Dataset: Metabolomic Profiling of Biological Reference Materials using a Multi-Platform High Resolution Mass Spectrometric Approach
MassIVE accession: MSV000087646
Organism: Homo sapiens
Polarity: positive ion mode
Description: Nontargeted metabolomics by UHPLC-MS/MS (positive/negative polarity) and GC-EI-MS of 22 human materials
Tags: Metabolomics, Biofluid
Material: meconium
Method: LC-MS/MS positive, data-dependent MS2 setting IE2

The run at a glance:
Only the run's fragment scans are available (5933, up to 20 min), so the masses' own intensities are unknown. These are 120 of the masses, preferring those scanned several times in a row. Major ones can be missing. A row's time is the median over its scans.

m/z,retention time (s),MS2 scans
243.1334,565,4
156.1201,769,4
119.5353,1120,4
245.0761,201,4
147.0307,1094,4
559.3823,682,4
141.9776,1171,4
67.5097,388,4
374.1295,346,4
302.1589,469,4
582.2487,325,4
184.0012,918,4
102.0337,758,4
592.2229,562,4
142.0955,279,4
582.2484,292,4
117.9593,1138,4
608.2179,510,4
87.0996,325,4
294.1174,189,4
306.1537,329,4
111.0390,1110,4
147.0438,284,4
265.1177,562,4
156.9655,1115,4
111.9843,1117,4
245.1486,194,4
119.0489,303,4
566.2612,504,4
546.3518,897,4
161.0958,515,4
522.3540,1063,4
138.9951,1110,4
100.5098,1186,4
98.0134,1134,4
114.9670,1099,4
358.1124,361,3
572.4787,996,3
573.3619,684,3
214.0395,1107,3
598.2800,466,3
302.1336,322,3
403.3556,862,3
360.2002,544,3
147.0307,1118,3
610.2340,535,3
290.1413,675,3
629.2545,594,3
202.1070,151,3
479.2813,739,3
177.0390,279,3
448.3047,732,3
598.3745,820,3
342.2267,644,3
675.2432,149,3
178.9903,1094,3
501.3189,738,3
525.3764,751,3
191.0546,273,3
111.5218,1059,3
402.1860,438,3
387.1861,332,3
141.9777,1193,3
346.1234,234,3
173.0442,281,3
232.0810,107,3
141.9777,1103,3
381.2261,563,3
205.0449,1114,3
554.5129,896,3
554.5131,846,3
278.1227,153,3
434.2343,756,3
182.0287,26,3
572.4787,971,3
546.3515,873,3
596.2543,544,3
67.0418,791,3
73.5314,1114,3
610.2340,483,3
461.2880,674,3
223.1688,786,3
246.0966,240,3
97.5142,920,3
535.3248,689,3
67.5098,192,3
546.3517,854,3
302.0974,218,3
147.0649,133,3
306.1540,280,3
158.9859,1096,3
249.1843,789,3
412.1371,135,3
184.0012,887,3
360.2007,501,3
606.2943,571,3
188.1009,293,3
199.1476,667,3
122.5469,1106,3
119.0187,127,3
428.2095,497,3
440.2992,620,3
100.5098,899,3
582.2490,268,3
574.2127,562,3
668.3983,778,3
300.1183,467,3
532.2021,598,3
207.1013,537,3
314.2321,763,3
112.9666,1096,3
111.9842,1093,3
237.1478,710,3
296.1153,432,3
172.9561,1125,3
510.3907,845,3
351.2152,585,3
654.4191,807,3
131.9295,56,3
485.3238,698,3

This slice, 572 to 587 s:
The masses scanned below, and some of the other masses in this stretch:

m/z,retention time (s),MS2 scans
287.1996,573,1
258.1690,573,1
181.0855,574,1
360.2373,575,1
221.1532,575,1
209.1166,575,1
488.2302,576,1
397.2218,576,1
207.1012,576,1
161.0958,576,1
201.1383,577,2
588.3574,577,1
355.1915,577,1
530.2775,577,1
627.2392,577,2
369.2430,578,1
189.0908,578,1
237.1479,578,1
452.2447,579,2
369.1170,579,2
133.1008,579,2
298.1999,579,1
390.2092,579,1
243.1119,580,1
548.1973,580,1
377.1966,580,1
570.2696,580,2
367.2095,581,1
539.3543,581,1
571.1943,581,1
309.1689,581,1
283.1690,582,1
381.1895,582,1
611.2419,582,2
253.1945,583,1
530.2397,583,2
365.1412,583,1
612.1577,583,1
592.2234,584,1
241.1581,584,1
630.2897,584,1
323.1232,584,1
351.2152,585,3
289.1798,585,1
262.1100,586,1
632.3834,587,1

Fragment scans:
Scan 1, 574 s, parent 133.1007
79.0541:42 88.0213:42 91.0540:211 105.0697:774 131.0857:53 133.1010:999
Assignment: Ion formula C10H13+; adduct and structure open.
Peak formulas, by exact mass: 79.0541 C6H7+ | 91.0540 C7H7+ | 105.0697 C8H9+ | 133.1010 precursor

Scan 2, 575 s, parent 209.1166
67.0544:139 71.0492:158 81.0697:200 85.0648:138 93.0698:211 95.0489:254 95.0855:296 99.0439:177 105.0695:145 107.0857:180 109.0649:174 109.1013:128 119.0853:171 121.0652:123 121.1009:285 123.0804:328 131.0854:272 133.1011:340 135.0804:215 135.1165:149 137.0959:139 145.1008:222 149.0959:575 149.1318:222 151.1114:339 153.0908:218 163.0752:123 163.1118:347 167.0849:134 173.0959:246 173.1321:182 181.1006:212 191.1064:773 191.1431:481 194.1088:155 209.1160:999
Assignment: Ion formula C12H17O3+; adduct and structure open.
Peak formulas, by exact mass: 67.0544 C5H7+ | 71.0492 C4H7O+ | 81.0697 C6H9+ | 85.0648 C5H9O+ | 93.0698 C7H9+ | 95.0489 C6H7O+ | 95.0855 C7H11+ | 99.0439 C5H7O2+ | 105.0695 C8H9+ | 107.0857 C8H11+ | 109.0649 C7H9O+ | 109.1013 C8H13+ | 119.0853 C9H11+ | 121.0652 C8H9O+ | 121.1009 C9H13+ | 123.0804 C8H11O+ | 131.0854 C10H11+ | 133.1011 C10H13+ | 135.0804 C9H11O+ | 135.1165 C10H15+ | 137.0959 C9H13O+ | 145.1008 C11H13+ | 149.0959 C10H13O+ | 151.1114 C10H15O+ | 153.0908 C9H13O2+ | 163.0752 C10H11O2+ | 163.1118 C11H15O+ | 173.0959 C12H13O+ | 191.1064 C12H15O2+ | 209.1160 precursor

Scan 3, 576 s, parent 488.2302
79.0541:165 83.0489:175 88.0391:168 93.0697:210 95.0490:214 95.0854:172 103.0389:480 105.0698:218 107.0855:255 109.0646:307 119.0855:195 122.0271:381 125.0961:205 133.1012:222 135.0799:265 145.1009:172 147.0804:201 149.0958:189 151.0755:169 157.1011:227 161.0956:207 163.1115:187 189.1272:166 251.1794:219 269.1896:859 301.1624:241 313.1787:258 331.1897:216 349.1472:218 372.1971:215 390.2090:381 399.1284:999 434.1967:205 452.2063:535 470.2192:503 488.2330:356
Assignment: Mass differences fit H2O to 470.2192. By mass alone: 163.1115 C11H15O+, 157.1011 C12H13+, 151.0755 C9H11O2+, 149.0958 C10H13O+, 145.1009 C11H13+, 135.0799 C9H11O+, 133.1012 C10H13+, 125.0961 C8H13O+, 119.0855 C9H11+, 109.0646 C7H9O+, 107.0855 C8H11+, 105.0698 C8H9+, 103.0389 C4H7O3+, 95.0854 C7H11+, 95.0490 C6H7O+, 93.0697 C7H9+, 88.0391 C3H6NO2+, 83.0489 C5H7O+, 79.0541 C6H7+.

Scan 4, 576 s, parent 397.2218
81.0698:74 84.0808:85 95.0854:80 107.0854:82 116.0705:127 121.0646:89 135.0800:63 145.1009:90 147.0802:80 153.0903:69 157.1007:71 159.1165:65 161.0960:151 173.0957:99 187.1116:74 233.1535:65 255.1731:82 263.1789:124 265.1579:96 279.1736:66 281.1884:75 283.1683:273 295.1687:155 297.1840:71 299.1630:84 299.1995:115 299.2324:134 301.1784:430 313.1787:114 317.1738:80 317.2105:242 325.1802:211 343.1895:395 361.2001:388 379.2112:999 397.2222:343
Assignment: Ion formula probably C21H33O7+.
Peak formulas, by exact mass: 81.0698 C6H9+ | 95.0854 C7H11+ | 107.0854 C8H11+ | 121.0646 C8H9O+ | 135.0800 C9H11O+ | 145.1009 C11H13+ | 147.0802 C10H11O+ | 153.0903 C9H13O2+ | 157.1007 C12H13+ | 159.1165 C12H15+ | 161.0960 C11H13O+ | 173.0957 C12H13O+ | 187.1116 C13H15O+ | 233.1535 C15H21O2+ | 255.1731 C18H23O+ | 263.1789 C20H23+ | 265.1579 C19H21O+ | 279.1736 C20H23O+ | 283.1683 C19H23O2+ | 295.1687 C20H23O2+ | 297.1840 C20H25O2+ | 299.1630 C19H23O3+ | 299.1995 C20H27O2+ | 301.1784 C19H25O3+ | 313.1787 C20H25O3+ | 317.1738 C19H25O4+ | 317.2105 C20H29O3+ | 325.1802 C21H25O3+ | 343.1895 C21H27O4+ | 361.2001 C21H29O5+ | 379.2112 C21H31O6+ | 397.2222 precursor

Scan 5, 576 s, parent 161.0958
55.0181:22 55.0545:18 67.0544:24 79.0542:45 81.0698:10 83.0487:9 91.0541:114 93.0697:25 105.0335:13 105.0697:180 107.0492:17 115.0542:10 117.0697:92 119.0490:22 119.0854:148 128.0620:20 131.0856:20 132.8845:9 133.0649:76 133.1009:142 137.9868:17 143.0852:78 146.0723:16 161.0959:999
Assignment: Ion formula C11H13O+; adduct and structure open.
Peak formulas, by exact mass: 55.0181 C3H3O+ | 55.0545 C4H7+ | 67.0544 C5H7+ | 79.0542 C6H7+ | 81.0698 C6H9+ | 83.0487 C5H7O+ | 91.0541 C7H7+ | 93.0697 C7H9+ | 105.0335 C7H5O+ | 105.0697 C8H9+ | 107.0492 C7H7O+ | 115.0542 C9H7+ | 117.0697 C9H9+ | 119.0490 C8H7O+ | 119.0854 C9H11+ | 128.0620 C10H8+• | 131.0856 C10H11+ | 133.0649 C9H9O+ | 133.1009 C10H13+ | 143.0852 C11H11+ | 161.0959 precursor

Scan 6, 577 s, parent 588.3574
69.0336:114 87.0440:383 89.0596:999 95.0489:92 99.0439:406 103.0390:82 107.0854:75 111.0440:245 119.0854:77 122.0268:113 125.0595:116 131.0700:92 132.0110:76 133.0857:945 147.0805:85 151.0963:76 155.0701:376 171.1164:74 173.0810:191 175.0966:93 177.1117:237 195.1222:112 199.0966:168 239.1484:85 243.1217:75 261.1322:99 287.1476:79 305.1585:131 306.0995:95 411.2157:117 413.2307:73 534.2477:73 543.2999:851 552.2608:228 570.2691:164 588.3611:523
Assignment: Ion C26H54NO13+, likely [M+NH4]+ of C26H50O13; structure open.
Peak formulas, by exact mass: 69.0336 C4H5O+ | 87.0440 C4H7O2+ | 89.0596 C4H9O2+ | 95.0489 C6H7O+ | 99.0439 C5H7O2+ | 103.0390 C4H7O3+ | 107.0854 C8H11+ | 111.0440 C6H7O2+ | 119.0854 C9H11+ | 125.0595 C7H9O2+ | 131.0700 C6H11O3+ | 133.0857 C6H13O3+ | 147.0805 C10H11O+ | 151.0963 C6H15O4+ | 155.0701 C8H11O3+ | 171.1164 C13H15+ | 173.0810 C8H13O4+ | 175.0966 C8H15O4+ | 177.1117 C8H17O4+ | 195.1222 C8H19O5+ | 199.0966 C10H15O4+ | 239.1484 C10H23O6+ | 243.1217 C12H19O5+ | 261.1322 C12H21O6+ | 287.1476 C14H23O6+ | 305.1585 C14H25O7+ | 543.2999 C24H47O13+ | 588.3611 precursor

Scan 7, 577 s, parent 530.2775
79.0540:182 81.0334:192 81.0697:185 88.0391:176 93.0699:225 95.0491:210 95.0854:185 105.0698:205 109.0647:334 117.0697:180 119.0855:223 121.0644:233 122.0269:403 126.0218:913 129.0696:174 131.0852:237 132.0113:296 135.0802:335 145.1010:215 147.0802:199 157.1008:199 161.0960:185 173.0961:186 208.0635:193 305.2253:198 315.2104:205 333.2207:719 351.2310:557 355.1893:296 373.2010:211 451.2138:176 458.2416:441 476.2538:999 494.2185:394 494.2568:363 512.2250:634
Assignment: Ion formula probably C26H44NO8S+. Likely class: Steroids and steroid derivatives.
Peak formulas, by exact mass: 79.0540 C6H7+ | 81.0334 C5H5O+ | 81.0697 C6H9+ | 88.0391 C3H6NO2+ | 93.0699 C7H9+ | 95.0491 C6H7O+ | 95.0854 C7H11+ | 105.0698 C8H9+ | 109.0647 C7H9O+ | 117.0697 C9H9+ | 119.0855 C9H11+ | 121.0644 C8H9O+ | 122.0269 C3H8NO2S+ | 126.0218 C2H8NO3S+ | 129.0696 C10H9+ | 131.0852 C10H11+ | 132.0113 C4H6NO2S+ | 135.0802 C9H11O+ | 145.1010 C11H13+ | 147.0802 C10H11O+ | 157.1008 C12H13+ | 161.0960 C11H13O+ | 173.0961 C12H13O+ | 208.0635 C7H14NO4S+ | 305.2253 C23H29+ | 315.2104 C24H27+ | 333.2207 C24H29O+ | 351.2310 C24H31O2+ | 451.2138 C24H35O6S+ | 494.2568 C26H40NO6S+
Ranked candidates for C26H43NO8S [M+H]+: 10% CC(C=CC(=O)NCCS(=O)(=O)O)C1CCC2C3C(O)C(O)C4CC(O)CCC4(C)C3CC(O)C12C | 90% not listed

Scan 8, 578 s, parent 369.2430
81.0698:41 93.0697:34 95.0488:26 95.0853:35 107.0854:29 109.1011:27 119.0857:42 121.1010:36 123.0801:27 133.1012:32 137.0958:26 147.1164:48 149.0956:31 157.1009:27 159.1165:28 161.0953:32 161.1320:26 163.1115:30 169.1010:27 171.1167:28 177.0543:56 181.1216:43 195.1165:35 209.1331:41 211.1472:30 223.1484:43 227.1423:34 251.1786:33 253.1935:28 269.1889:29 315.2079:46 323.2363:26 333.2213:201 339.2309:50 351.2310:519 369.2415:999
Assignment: Ion formula C24H33O3+; adduct and structure open.
Peak formulas, by exact mass: 81.0698 C6H9+ | 93.0697 C7H9+ | 95.0488 C6H7O+ | 95.0853 C7H11+ | 107.0854 C8H11+ | 109.1011 C8H13+ | 119.0857 C9H11+ | 121.1010 C9H13+ | 123.0801 C8H11O+ | 133.1012 C10H13+ | 137.0958 C9H13O+ | 147.1164 C11H15+ | 149.0956 C10H13O+ | 157.1009 C12H13+ | 159.1165 C12H15+ | 161.0953 C11H13O+ | 161.1320 C12H17+ | 163.1115 C11H15O+ | 169.1010 C13H13+ | 171.1167 C13H15+ | 177.0543 C10H9O3+ | 181.1216 C11H17O2+ | 195.1165 C15H15+ | 209.1331 C16H17+ | 211.1472 C16H19+ | 223.1484 C17H19+ | 227.1423 C16H19O+ | 251.1786 C19H23+ | 269.1889 C19H25O+ | 323.2363 C23H31O+ | 333.2213 C24H29O+ | 339.2309 C23H31O2+ | 351.2310 C24H31O2+ | 369.2415 precursor

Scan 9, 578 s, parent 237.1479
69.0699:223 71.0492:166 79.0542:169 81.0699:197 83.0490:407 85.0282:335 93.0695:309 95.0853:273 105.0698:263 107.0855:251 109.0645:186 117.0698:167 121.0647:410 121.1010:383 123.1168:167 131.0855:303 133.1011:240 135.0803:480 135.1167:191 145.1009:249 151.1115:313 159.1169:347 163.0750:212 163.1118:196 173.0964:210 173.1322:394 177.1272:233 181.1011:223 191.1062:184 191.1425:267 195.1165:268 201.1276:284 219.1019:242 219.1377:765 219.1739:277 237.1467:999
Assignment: Formula C14H20O3 ([M+H]+), rings plus double bonds: 5. No structure assigned.
Peak formulas, by exact mass: 69.0699 C5H9+ | 71.0492 C4H7O+ | 79.0542 C6H7+ | 81.0699 C6H9+ | 83.0490 C5H7O+ | 85.0282 C4H5O2+ | 93.0695 C7H9+ | 95.0853 C7H11+ | 105.0698 C8H9+ | 107.0855 C8H11+ | 109.0645 C7H9O+ | 117.0698 C9H9+ | 121.0647 C8H9O+ | 121.1010 C9H13+ | 123.1168 C9H15+ | 131.0855 C10H11+ | 133.1011 C10H13+ | 135.0803 C9H11O+ | 135.1167 C10H15+ | 145.1009 C11H13+ | 151.1115 C10H15O+ | 159.1169 C12H15+ | 163.0750 C10H11O2+ | 163.1118 C11H15O+ | 173.0964 C12H13O+ | 173.1322 C13H17+ | 177.1272 C12H17O+ | 191.1062 C12H15O2+ | 191.1425 C13H19O+ | 201.1276 C14H17O+ | 219.1377 C14H19O2+ | 237.1467 precursor

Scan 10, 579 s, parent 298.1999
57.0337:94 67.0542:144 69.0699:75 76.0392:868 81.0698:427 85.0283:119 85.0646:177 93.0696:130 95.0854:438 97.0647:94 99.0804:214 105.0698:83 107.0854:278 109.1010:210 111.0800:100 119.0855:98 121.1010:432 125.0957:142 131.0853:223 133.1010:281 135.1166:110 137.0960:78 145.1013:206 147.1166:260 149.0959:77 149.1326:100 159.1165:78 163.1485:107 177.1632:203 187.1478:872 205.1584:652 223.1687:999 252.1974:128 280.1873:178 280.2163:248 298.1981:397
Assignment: Tentatively the lipid FA 14:2;O amide of glycine (C16H27NO4, [M+H]+).
Peak formulas, by exact mass: 57.0337 C3H5O+ | 67.0542 C5H7+ | 69.0699 C5H9+ | 76.0392 C2H6NO2+ | 81.0698 C6H9+ | 85.0283 C4H5O2+ | 85.0646 C5H9O+ | 93.0696 C7H9+ | 95.0854 C7H11+ | 97.0647 C6H9O+ | 99.0804 C6H11O+ | 105.0698 C8H9+ | 107.0854 C8H11+ | 109.1010 C8H13+ | 111.0800 C7H11O+ | 119.0855 C9H11+ | 121.1010 C9H13+ | 125.0957 C8H13O+ | 131.0853 C10H11+ | 133.1010 C10H13+ | 135.1166 C10H15+ | 137.0960 C9H13O+ | 145.1013 C11H13+ | 147.1166 C11H15+ | 149.0959 C10H13O+ | 149.1326 C11H17+ | 159.1165 C12H15+ | 163.1485 C12H19+ | 177.1632 C13H21+ | 187.1478 C14H19+ | 205.1584 C14H21O+ | 223.1687 C14H23O2+ | 298.1981 precursor

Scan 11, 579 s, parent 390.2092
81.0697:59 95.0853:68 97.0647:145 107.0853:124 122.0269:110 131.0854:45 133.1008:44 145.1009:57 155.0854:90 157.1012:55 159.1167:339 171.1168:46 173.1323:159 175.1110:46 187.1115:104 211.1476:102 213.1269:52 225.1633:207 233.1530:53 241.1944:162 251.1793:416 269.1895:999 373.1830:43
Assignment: Ion formula probably C22H32NO3S+.
Peak formulas, by exact mass: 81.0697 C6H9+ | 95.0853 C7H11+ | 97.0647 C6H9O+ | 107.0853 C8H11+ | 122.0269 C3H8NO2S+ | 131.0854 C10H11+ | 133.1008 C10H13+ | 145.1009 C11H13+ | 155.0854 C12H11+ | 157.1012 C12H13+ | 159.1167 C12H15+ | 171.1168 C13H15+ | 173.1323 C13H17+ | 175.1110 C12H15O+ | 187.1115 C13H15O+ | 211.1476 C16H19+ | 213.1269 C15H17O+ | 225.1633 C17H21+ | 233.1530 C15H21O2+ | 241.1944 C18H25+ | 251.1793 C19H23+ | 269.1895 C19H25O+ | 373.1830 C22H29O3S+

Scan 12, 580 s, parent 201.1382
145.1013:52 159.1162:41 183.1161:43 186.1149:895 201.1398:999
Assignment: Ion C13H17N2+, likely [M+H]+ of C13H16N2; structure open.
Peak formulas, by exact mass: 145.1013 C11H13+ | 159.1162 C12H15+ | 186.1149 C12H14N2+• | 201.1398 precursor

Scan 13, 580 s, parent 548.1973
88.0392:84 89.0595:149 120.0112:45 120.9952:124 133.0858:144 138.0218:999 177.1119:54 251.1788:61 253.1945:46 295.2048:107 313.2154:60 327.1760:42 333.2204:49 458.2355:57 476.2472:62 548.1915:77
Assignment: By mass alone: 133.0858 C6H13O3+, 89.0595 C4H9O2+, 88.0392 C3H6NO2+.

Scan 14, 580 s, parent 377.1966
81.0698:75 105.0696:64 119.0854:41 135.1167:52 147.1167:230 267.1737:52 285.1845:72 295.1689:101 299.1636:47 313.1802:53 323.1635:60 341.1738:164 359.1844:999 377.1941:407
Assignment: Ion C21H29O6+, likely [M+H]+ of C21H28O6; structure open. This scan alone may not settle the call.
Peak formulas, by exact mass: 81.0698 C6H9+ | 105.0696 C8H9+ | 119.0854 C9H11+ | 135.1167 C10H15+ | 147.1167 C11H15+ | 267.1737 C19H23O+ | 285.1845 C19H25O2+ | 295.1689 C20H23O2+ | 299.1636 C19H23O3+ | 313.1802 C20H25O3+ | 323.1635 C21H23O3+ | 341.1738 C21H25O4+ | 359.1844 C21H27O5+ | 377.1941 precursor
Ranked candidates for C21H28O6 [M+H]+: 19% CC12OC=C3CCC4C(C(=O)OC(CO1)C32)C(O)C=C1CC(O)CCC14C | 10% CC12CCC(O)CC1=CCC1C(=O)OC3COC4(C)OC=C(CCC12)C34O | 10% CC12CC(O)C(=O)C=C1CCC1C2C2CC3(C(O)O2)C(C(=O)CO)CCC13 | 7% CC12CCC3C(CCC4=CC(=O)CC(O)(O)C43C)C1CCC2C(=O)C(=O)O | 54% not listed

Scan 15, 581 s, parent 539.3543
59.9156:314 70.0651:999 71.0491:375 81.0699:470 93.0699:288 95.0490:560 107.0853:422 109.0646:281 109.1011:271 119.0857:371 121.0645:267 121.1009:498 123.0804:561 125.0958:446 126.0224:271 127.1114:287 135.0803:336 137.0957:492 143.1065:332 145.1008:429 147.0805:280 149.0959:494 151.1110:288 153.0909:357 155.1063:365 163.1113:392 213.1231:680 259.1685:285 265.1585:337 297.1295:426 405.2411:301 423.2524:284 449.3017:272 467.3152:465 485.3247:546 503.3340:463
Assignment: Mass differences fit 2 H2O to 503.3340. By mass alone: 163.1113 C11H15O+, 155.1063 C9H15O2+, 149.0959 C10H13O+, 145.1008 C11H13+, 143.1065 C8H15O2+, 137.0957 C9H13O+, 135.0803 C9H11O+, 127.1114 C8H15O+, 125.0958 C8H13O+, 123.0804 C8H11O+, 121.1009 C9H13+, 121.0645 C8H9O+, 119.0857 C9H11+, 109.1011 C8H13+, 109.0646 C7H9O+, 107.0853 C8H11+, 95.0490 C6H7O+, 93.0699 C7H9+, 81.0699 C6H9+, 71.0491 C4H7O+, 70.0651 C4H8N+.

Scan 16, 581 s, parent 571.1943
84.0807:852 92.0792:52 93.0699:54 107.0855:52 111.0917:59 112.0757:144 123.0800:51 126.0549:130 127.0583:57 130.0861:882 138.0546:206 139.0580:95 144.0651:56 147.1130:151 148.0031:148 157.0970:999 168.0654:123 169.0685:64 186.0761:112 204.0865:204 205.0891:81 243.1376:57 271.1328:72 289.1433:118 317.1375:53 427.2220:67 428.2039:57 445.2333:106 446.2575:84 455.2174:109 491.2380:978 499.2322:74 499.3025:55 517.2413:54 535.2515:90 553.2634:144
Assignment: Mass differences fit SO3 to 491.2380. By mass alone: 168.0654 C8H10NO3+, 157.0970 C7H13N2O2+, 147.1130 C6H15N2O2+, 144.0651 C6H10NO3+, 138.0546 C7H8NO2+, 130.0861 C6H12NO2+, 126.0549 C6H8NO2+, 123.0800 C8H11O+, 112.0757 C6H10NO+, 111.0917 C6H11N2+, 107.0855 C8H11+, 93.0699 C7H9+, 84.0807 C5H10N+.

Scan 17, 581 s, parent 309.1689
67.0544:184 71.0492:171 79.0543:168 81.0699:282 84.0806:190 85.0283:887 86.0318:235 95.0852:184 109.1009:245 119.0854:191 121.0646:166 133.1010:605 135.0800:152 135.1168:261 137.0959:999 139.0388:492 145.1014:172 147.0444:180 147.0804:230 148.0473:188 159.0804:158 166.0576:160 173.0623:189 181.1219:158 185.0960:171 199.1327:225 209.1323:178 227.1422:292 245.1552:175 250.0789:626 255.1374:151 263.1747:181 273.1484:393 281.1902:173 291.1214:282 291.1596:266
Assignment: Mass differences fit H2O to 291.1596, 2 H2O to 273.1484, 3 H2O to 255.1374. By mass alone: 145.1014 C11H13+, 139.0388 C7H7O3+, 137.0959 C9H13O+, 135.1168 C10H15+, 135.0800 C9H11O+, 133.1010 C10H13+, 121.0646 C8H9O+, 119.0854 C9H11+, 109.1009 C8H13+, 95.0852 C7H11+, 85.0283 C4H5O2+, 84.0806 C5H10N+, 81.0699 C6H9+, 79.0543 C6H7+, 71.0492 C4H7O+, 67.0544 C5H7+.

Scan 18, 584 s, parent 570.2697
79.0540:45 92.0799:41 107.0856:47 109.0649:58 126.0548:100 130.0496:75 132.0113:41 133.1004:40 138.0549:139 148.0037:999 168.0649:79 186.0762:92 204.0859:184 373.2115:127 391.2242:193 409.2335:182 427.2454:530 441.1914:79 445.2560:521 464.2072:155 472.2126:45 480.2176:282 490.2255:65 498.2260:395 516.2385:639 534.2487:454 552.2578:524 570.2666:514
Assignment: Ion C26H45NNaO9S+, likely [M+Na]+ of C26H45NO9S; structure open.
Peak formulas, by exact mass: 79.0540 C6H7+ | 107.0856 C8H11+ | 109.0649 C7H9O+ | 126.0548 C6H8NO2+ | 130.0496 C5H8NO3+ | 132.0113 C4H6NO2S+ | 133.1004 C10H13+ | 138.0549 C7H8NO2+ | 148.0037 C2H7NNaO3S+ | 168.0649 C8H10NO3+ | 186.0762 C8H12NO4+ | 204.0859 C8H14NO5+ | 441.1914 C20H34NaO7S+ | 445.2560 C24H38NaO6+ | 464.2072 C22H35NNaO6S+ | 552.2578 C26H43NNaO8S+ | 570.2666 precursor

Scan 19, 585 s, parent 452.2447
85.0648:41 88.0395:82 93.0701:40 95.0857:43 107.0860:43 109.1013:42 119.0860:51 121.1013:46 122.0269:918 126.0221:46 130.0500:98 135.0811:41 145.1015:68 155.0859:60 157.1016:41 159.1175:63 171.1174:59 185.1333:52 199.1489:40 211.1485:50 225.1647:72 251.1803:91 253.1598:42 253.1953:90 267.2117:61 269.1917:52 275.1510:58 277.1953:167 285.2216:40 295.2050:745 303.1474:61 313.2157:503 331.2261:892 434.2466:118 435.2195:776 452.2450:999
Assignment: Ion C24H38NO5S+, likely [M+H]+ of C24H37NO5S; structure open.
Peak formulas, by exact mass: 85.0648 C5H9O+ | 88.0395 C3H6NO2+ | 93.0701 C7H9+ | 95.0857 C7H11+ | 107.0860 C8H11+ | 109.1013 C8H13+ | 119.0860 C9H11+ | 121.1013 C9H13+ | 122.0269 C3H8NO2S+ | 126.0221 C2H8NO3S+ | 130.0500 C5H8NO3+ | 135.0811 C9H11O+ | 145.1015 C11H13+ | 155.0859 C12H11+ | 157.1016 C12H13+ | 159.1175 C12H15+ | 171.1174 C13H15+ | 211.1485 C16H19+ | 253.1953 C19H25+ | 277.1953 C21H25+ | 285.2216 C20H29O+ | 295.2050 C21H27O+ | 313.2157 C21H29O2+ | 331.2261 C21H31O3+ | 435.2195 C24H35O5S+ | 452.2450 precursor
Ranked candidates for C24H37NO5S [M+H]+: 10% CC12CCC(O)CC1=CCC1C2CCC2(C)C1CC(SCC(N)C(=O)O)C2C(=O)CO (in silico) | 90% not listed

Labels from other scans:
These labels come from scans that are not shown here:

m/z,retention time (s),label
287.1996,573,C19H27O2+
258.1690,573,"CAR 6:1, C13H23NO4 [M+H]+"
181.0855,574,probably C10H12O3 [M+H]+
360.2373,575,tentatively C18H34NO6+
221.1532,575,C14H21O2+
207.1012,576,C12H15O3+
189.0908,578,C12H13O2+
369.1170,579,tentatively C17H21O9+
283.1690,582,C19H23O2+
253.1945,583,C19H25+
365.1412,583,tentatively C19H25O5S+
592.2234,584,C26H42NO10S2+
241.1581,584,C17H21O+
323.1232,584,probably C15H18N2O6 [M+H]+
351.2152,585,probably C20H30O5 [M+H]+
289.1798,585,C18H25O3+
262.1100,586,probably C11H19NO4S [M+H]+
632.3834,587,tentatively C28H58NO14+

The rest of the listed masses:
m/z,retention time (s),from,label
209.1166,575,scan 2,C12H17O3+
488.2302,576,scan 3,not assigned
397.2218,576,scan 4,tentatively C21H33O7+
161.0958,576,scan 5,C11H13O+
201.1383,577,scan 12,probably C13H16N2 [M+H]+
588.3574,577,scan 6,probably C26H50O13 [M+NH4]+
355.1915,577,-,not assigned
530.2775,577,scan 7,tentatively C26H44NO8S+
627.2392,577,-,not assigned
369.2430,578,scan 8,C24H33O3+
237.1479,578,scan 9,probably C14H20O3 [M+H]+
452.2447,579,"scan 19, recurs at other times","probably C24H37NO5S [M+H]+ (perhaps background, or a peak's tail)"
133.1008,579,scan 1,C10H13+
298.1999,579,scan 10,"tentatively FA 14:2;O amide of glycine, C16H27NO4 [M+H]+"
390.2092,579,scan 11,tentatively C22H32NO3S+
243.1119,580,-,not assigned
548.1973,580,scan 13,not assigned
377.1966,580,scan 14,probably C21H28O6 [M+H]+
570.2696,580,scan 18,probably C26H45NO9S [M+Na]+
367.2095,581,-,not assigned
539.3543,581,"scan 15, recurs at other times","not assigned (perhaps background, or a peak's tail)"
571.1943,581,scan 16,not assigned
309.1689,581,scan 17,not assigned
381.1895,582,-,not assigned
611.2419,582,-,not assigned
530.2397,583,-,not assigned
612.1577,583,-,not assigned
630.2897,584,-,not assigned